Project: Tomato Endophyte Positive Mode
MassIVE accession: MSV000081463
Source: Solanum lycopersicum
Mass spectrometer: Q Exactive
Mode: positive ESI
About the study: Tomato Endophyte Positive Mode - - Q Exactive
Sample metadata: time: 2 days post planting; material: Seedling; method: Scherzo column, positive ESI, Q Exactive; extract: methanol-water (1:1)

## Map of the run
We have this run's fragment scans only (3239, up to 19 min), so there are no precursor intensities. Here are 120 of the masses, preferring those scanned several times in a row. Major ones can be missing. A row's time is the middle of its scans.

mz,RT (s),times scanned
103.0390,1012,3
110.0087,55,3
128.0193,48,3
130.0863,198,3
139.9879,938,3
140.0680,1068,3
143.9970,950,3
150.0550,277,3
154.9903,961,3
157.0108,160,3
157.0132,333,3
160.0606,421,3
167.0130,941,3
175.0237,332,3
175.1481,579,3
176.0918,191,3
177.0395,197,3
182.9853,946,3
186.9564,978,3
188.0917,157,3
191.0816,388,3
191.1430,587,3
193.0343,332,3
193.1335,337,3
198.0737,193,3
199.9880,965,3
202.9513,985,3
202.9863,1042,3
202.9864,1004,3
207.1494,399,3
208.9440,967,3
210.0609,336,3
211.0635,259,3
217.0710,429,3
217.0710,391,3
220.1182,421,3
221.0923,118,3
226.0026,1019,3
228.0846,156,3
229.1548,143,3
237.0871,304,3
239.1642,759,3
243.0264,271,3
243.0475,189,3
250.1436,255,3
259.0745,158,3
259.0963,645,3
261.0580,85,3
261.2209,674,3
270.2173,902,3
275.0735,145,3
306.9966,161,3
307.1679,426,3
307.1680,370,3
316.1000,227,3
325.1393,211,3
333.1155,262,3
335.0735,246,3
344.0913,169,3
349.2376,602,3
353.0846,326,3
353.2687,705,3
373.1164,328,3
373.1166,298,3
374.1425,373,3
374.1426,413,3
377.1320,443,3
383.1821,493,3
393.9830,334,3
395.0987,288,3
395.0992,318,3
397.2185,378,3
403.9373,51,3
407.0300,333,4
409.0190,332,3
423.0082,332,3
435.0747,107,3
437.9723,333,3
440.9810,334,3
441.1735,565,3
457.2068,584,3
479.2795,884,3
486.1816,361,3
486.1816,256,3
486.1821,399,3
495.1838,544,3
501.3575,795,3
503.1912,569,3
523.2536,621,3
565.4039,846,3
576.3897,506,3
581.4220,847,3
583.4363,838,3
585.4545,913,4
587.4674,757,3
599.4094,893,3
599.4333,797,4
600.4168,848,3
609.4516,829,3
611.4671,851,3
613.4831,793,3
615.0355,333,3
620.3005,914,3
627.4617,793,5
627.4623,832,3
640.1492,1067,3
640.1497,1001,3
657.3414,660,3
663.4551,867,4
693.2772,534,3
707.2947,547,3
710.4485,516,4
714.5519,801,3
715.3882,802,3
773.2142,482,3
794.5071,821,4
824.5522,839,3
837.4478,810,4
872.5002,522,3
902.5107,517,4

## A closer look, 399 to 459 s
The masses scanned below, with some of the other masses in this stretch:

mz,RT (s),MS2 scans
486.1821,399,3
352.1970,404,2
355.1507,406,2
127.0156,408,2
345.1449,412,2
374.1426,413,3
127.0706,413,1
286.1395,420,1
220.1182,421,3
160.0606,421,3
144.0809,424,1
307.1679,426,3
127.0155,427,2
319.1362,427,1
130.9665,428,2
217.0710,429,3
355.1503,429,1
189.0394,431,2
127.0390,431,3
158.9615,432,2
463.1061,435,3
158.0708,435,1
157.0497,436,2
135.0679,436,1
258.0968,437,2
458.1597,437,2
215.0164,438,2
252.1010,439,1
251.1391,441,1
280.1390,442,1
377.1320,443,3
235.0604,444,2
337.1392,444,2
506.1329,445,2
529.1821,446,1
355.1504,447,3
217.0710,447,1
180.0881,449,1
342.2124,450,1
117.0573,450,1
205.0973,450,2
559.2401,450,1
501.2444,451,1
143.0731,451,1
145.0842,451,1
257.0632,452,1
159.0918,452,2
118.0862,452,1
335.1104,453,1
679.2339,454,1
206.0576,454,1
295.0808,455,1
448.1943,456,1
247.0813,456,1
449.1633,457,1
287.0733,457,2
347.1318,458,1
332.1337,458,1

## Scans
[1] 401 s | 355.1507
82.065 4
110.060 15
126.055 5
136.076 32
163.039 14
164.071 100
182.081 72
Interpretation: By mass alone: 136.076 C8H10NO+, 126.055 C6H8NO2+, 110.060 C6H8NO+. Commonly read as 136.076 (tyrosine immonium), though other structures fit. Tentative formulas, best first: C16H23N2O7+, score 0.50. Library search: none.

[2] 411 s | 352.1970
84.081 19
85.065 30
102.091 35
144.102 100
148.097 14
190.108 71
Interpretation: Ion formula probably C15H30NO8+. Estimated probability 0.87.
Peak formulas, by exact mass:
- 190.108 C8H16NO4+
- 148.097 C6H14NO3+
- 144.102 C7H14NO2+
- 102.091 C5H12NO+
- 85.065 C5H9O+
- 84.081 C5H10N+

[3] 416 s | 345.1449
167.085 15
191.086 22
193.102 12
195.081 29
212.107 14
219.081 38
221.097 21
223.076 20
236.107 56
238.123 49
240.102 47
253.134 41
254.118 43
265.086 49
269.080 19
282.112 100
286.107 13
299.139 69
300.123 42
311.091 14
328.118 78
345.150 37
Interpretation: C18H21N2O5+; most likely C18H20N2O5 as [M+H]+. No structure assigned. Estimated probability 0.99.
Ranked candidates for C18H20N2O5 [M+H]+:
- NC(Cc1cccc(-c2cc(CC(N)C(=O)O)ccc2O)c1)C(=O)O (in silico): 0.09
- NC(Cc1ccccc1-c1cc(O)ccc1CC(N)C(=O)O)C(=O)O: 0.04
- NC(Cc1ccc(-c2cc(CC(N)C(=O)O)ccc2O)cc1)C(=O)O (in silico): 0.03
- other: 0.84
Peak formulas, by exact mass:
- 328.118 C18H18NO5+
- 300.123 C17H18NO4+
- 299.139 C17H19N2O3+
- 286.107 C16H16NO4+
- 282.112 C17H16NO3+
- 269.080 C16H13O4+
- 265.086 C17H13O3+
- 254.118 C16H16NO2+
- 253.134 C16H17N2O+
- 240.102 C15H14NO2+
- 238.123 C16H16NO+
- 236.107 C16H14NO+
- 223.076 C15H11O2+
- 221.097 C16H13O+
- 219.081 C16H11O+
- 212.107 C14H14NO+
- 195.081 C14H11O+
- 193.102 C15H13+
- 191.086 C15H11+
- 167.085 C13H11+

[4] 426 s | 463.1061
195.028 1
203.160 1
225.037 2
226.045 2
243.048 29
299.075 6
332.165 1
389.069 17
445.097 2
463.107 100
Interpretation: Ion formula probably C16H24NaO14+. Estimated probability 0.81.
Peak formulas, by exact mass:
- 463.107 precursor
- 445.097 C16H22NaO13+
- 389.069 C13H18NaO12+
- 299.075 C11H16NaO8+
- 243.048 C8H12NaO7+
- 225.037 C8H10NaO6+

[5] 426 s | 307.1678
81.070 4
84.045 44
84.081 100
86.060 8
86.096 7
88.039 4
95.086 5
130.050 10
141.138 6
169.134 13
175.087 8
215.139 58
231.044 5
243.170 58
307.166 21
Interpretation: By mass alone: 169.134 C9H17N2O+, 141.138 C8H17N2+, 130.050 C5H8NO3+, 95.086 C7H11+, 86.096 C5H12N+, 86.060 C4H8NO+, 84.081 C5H10N+, 84.045 C4H6NO+. Commonly read as 84.081 (lysine or pipecolate immonium), 84.045 (glutamate or glutamine fragment), though other structures fit. Tentative formulas, best first: C13H27N2O4S+, score 0.19. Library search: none.

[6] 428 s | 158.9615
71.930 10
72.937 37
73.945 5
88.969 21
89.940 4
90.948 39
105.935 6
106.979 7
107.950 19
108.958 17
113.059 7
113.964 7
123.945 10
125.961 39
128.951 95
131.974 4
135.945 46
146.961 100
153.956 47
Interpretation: Reads as salt cluster ion. Estimated probability 0.80.

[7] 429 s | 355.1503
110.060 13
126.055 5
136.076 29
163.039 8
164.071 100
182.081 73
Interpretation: Tentative formulas, best first: C16H23N2O7+, score 0.76. If right, neutral C16H22N2O7, [M+H]+. Under C16H23N2O7+: fragments: 182.081 C9H12NO3+, 164.071 C9H10NO2+, 163.039 C9H7O3+, 136.076 C8H10NO+, 126.055 C6H8NO2+, 110.060 C6H8NO+. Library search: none.

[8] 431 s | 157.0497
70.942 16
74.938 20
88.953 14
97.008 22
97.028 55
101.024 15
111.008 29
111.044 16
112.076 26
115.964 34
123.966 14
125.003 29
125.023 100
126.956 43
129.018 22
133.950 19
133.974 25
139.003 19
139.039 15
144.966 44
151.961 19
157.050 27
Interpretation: Composition C7H9O4+; not identified further. Much of the strong signal is not assigned to this ion.

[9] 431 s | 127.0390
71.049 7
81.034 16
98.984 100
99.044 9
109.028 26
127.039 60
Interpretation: Composition C6H7O3+; not identified further.

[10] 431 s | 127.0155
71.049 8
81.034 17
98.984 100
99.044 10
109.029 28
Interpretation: Tentatively Ethyl dihydrogen phosphate, CCOP(=O)(O)O (C2H7O4P, [M+H]+). Estimated probability 0.57.
Ranked candidates for C2H7O4P [M+H]+:
- Ethyl dihydrogen phosphate, CCOP(=O)(O)O: 0.57
- other: 0.43
Peak formulas, by exact mass:
- 98.984 H4O4P+

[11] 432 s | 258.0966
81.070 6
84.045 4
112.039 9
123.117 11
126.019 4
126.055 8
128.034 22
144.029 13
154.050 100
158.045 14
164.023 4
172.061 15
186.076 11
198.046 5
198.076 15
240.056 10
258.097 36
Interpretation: Composition C11H16NO6+; not identified further. Estimated probability 0.98.
Peak formulas, by exact mass:
- 258.097 precursor
- 198.076 C9H12NO4+
- 186.076 C8H12NO4+
- 172.061 C7H10NO4+
- 158.045 C6H8NO4+
- 154.050 C7H8NO3+
- 144.029 C5H6NO4+
- 128.034 C5H6NO3+
- 126.055 C6H8NO2+
- 126.019 C5H4NO3+
- 123.117 C9H15+
- 112.039 C5H6NO2+
- 84.045 C4H6NO+
- 81.070 C6H9+

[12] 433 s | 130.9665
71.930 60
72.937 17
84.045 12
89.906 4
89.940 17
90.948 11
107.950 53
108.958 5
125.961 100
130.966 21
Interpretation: Reads as inorganic or metal-containing ion. Estimated probability 0.80.

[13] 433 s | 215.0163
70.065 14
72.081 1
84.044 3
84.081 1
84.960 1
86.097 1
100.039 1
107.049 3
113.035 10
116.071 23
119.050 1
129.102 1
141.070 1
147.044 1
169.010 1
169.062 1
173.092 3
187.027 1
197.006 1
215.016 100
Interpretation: Reads as inorganic or metal-containing ion. This scan alone may not settle the call. Estimated probability 0.78.

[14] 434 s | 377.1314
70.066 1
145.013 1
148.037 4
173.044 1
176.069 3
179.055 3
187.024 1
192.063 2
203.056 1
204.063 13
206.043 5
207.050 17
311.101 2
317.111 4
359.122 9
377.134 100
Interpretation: Precursor loses H2O to 359.122, C2H4O2 to 317.111. Tentative formulas, best first: C16H22N2NaO7+, score 0.78. If right, neutral C16H22N2O7, [M+Na]+. Under C16H22N2NaO7+: peaks explained: 359.122 C16H20N2NaO6+, 317.111 C14H18N2NaO5+, 207.050 C7H11O7+, 206.043 C8H9NNaO4+, 204.063 C9H11NNaO3+, 203.056 C8H11O6+, 192.063 C8H11NNaO3+, 187.024 C7H7O6+, 179.055 C6H11O6+, 176.069 C8H11NNaO2+, 173.044 C7H9O5+, 148.037 C6H7NNaO2+, 145.013 C5H5O5+, 70.066 C4H8N+. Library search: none.

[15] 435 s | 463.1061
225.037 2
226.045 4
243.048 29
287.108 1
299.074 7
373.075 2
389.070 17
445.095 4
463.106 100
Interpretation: Ion formula probably C16H24NaO14+. Estimated probability 0.81.
Peak formulas, by exact mass:
- 463.106 precursor
- 445.095 C16H22NaO13+
- 389.070 C13H18NaO12+
- 373.075 C13H18NaO11+
- 299.074 C11H16NaO8+
- 243.048 C8H12NaO7+
- 225.037 C8H10NaO6+

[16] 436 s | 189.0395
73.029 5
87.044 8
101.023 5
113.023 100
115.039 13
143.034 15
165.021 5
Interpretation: Composition C7H9O6+; not identified further. Estimated probability 0.99.
Peak formulas, by exact mass:
- 143.034 C6H7O4+
- 115.039 C5H7O3+
- 113.023 C5H5O3+
- 101.023 C4H5O3+
- 87.044 C4H7O2+
- 73.029 C3H5O2+

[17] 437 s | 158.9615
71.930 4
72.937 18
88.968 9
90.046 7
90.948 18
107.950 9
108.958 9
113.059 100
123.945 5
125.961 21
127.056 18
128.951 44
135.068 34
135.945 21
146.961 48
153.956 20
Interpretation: Reads as salt cluster ion. This scan alone may not settle the call. Estimated probability 0.78.

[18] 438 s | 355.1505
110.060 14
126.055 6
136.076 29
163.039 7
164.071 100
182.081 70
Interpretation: Ion formula probably C16H23N2O7+. Another ion of the same compound would help confirm this. Estimated probability 0.87.
Peak formulas, by exact mass:
- 182.081 C9H12NO3+
- 164.071 C9H10NO2+
- 163.039 C9H7O3+
- 136.076 C8H10NO+
- 126.055 C6H8NO2+
- 110.060 C6H8NO+

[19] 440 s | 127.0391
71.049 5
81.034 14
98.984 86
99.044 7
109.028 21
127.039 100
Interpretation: Composition C6H7O3+; not identified further.

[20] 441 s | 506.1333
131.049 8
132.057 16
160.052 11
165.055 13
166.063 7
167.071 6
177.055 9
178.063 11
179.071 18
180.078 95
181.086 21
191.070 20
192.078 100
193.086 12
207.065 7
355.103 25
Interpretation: Tentative formulas, best first: C20H28NO12S+, score 0.11. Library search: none.

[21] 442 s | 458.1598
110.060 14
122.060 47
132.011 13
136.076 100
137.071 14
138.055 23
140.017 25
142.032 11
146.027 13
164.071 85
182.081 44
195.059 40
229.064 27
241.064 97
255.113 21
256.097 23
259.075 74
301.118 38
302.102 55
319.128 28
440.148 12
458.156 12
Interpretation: C19H28N3O8S+; most likely C19H27N3O8S as [M+H]+. No structure assigned. Estimated probability 0.81.
Peak formulas, by exact mass:
- 458.156 precursor
- 440.148 C19H26N3O7S+
- 319.128 C16H19N2O5+
- 301.118 C16H17N2O4+
- 255.113 C15H15N2O2+
- 195.059 C9H11N2OS+
- 182.081 C9H12NO3+
- 164.071 C9H10NO2+
- 146.027 C5H8NO2S+
- 142.032 C6H8NOS+
- 140.017 C6H6NOS+
- 138.055 C7H8NO2+
- 137.071 C7H9N2O+
- 136.076 C8H10NO+
- 132.011 C4H6NO2S+
- 122.060 C7H8NO+
- 110.060 C6H8NO+

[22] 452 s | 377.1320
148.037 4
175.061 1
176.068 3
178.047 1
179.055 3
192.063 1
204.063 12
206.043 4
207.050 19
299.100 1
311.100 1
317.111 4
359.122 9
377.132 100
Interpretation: Ion formula probably C16H22N2NaO7+. Another ion of the same compound would help confirm this. Estimated probability 0.55.
Peak formulas, by exact mass:
- 377.132 precursor
- 359.122 C16H20N2NaO6+
- 317.111 C14H18N2NaO5+
- 299.100 C14H16N2NaO4+
- 207.050 C7H11O7+
- 206.043 C8H9NNaO4+
- 204.063 C9H11NNaO3+
- 192.063 C8H11NNaO3+
- 179.055 C6H11O6+
- 178.047 C7H9NNaO3+
- 176.068 C8H11NNaO2+
- 175.061 C7H11O5+
- 148.037 C6H7NNaO2+

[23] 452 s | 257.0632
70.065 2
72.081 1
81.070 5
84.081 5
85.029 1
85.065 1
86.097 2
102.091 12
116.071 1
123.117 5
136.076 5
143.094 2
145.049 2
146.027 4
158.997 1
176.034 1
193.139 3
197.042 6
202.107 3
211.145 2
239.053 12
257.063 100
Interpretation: Precursor loses H2O to 239.053, C2H4O2 to 197.042. By mass alone: 136.076 C8H10NO+, 85.065 C5H9O+, 85.029 C4H5O2+, 70.065 C4H8N+. Commonly read as 136.076 (tyrosine immonium), 70.065 (proline immonium), though other structures fit. No formula scored well. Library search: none.

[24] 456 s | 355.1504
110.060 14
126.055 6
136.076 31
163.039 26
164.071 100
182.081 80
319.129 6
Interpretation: Ion formula probably C16H23N2O7+. Another ion of the same compound would help confirm this. Estimated probability 0.72.
Peak formulas, by exact mass:
- 319.129 C16H19N2O5+
- 182.081 C9H12NO3+
- 164.071 C9H10NO2+
- 163.039 C9H7O3+
- 136.076 C8H10NO+
- 126.055 C6H8NO2+
- 110.060 C6H8NO+

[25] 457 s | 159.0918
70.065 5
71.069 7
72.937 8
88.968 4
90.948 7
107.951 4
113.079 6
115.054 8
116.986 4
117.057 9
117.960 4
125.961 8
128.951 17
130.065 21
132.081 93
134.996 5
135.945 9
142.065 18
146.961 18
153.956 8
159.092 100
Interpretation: Tentatively 1,5-Naphthalenediamine, Nc1cccc2c(N)cccc12 (C10H10N2, [M+H]+). Estimated probability 0.56.
Ranked candidates for C10H10N2 [M+H]+:
- 1,5-Naphthalenediamine, Nc1cccc2c(N)cccc12: 0.56
- other: 0.44
Peak formulas, by exact mass:
- 159.092 precursor
- 142.065 C10H8N+
- 132.081 C9H10N+
- 130.065 C9H8N+
- 115.054 C9H7+
- 70.065 C4H8N+

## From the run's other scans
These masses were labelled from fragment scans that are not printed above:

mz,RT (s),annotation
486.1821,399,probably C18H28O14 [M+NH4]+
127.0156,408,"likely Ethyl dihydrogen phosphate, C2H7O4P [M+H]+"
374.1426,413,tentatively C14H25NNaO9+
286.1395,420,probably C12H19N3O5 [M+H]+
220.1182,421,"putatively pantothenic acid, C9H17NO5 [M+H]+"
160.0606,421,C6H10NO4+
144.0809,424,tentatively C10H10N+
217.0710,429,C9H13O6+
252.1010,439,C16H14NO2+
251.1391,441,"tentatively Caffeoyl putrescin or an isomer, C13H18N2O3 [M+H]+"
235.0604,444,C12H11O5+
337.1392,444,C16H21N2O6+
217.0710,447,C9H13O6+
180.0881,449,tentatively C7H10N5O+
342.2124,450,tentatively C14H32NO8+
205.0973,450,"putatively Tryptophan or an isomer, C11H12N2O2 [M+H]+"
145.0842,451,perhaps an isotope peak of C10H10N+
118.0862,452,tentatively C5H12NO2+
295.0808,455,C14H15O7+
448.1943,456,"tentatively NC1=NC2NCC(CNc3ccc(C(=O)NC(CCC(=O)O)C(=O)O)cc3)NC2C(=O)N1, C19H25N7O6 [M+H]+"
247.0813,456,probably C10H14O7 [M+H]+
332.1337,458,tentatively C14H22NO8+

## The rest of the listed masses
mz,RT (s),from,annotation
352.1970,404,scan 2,tentatively C15H30NO8+
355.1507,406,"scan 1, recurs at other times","unknown (perhaps background, or a peak's tail)"
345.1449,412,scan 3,probably C18H20N2O5 [M+H]+
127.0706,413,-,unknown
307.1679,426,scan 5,unknown
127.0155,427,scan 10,"tentatively Ethyl dihydrogen phosphate, C2H7O4P [M+H]+"
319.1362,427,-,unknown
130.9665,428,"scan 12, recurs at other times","probably an inorganic or metal-containing ion (perhaps background, or a peak's tail)"
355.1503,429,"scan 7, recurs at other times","unknown (perhaps background, or a peak's tail)"
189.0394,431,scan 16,C7H9O6+
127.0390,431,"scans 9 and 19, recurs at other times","probably C6H7O3+ (perhaps background, or a peak's tail)"
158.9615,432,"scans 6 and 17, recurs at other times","probably a salt cluster ion (perhaps background, or a peak's tail)"
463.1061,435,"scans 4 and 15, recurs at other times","tentatively C16H24NaO14+ (perhaps background, or a peak's tail)"
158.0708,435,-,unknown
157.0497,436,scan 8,probably C7H9O4+ (the spectrum may be mixed)
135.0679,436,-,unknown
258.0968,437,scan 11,C11H16NO6+
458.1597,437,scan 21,probably C19H27N3O8S [M+H]+
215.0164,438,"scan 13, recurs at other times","probably an inorganic or metal-containing ion (perhaps background, or a peak's tail)"
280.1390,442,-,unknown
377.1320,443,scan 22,tentatively C16H22N2NaO7+
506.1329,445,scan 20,unknown
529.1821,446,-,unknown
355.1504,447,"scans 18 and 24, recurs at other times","tentatively C16H23N2O7+ (perhaps background, or a peak's tail)"
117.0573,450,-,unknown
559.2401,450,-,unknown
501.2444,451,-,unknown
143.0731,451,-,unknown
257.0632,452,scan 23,unknown
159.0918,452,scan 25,"tentatively 1,5-Naphthalenediamine, C10H10N2 [M+H]+, usually a lab contaminant"
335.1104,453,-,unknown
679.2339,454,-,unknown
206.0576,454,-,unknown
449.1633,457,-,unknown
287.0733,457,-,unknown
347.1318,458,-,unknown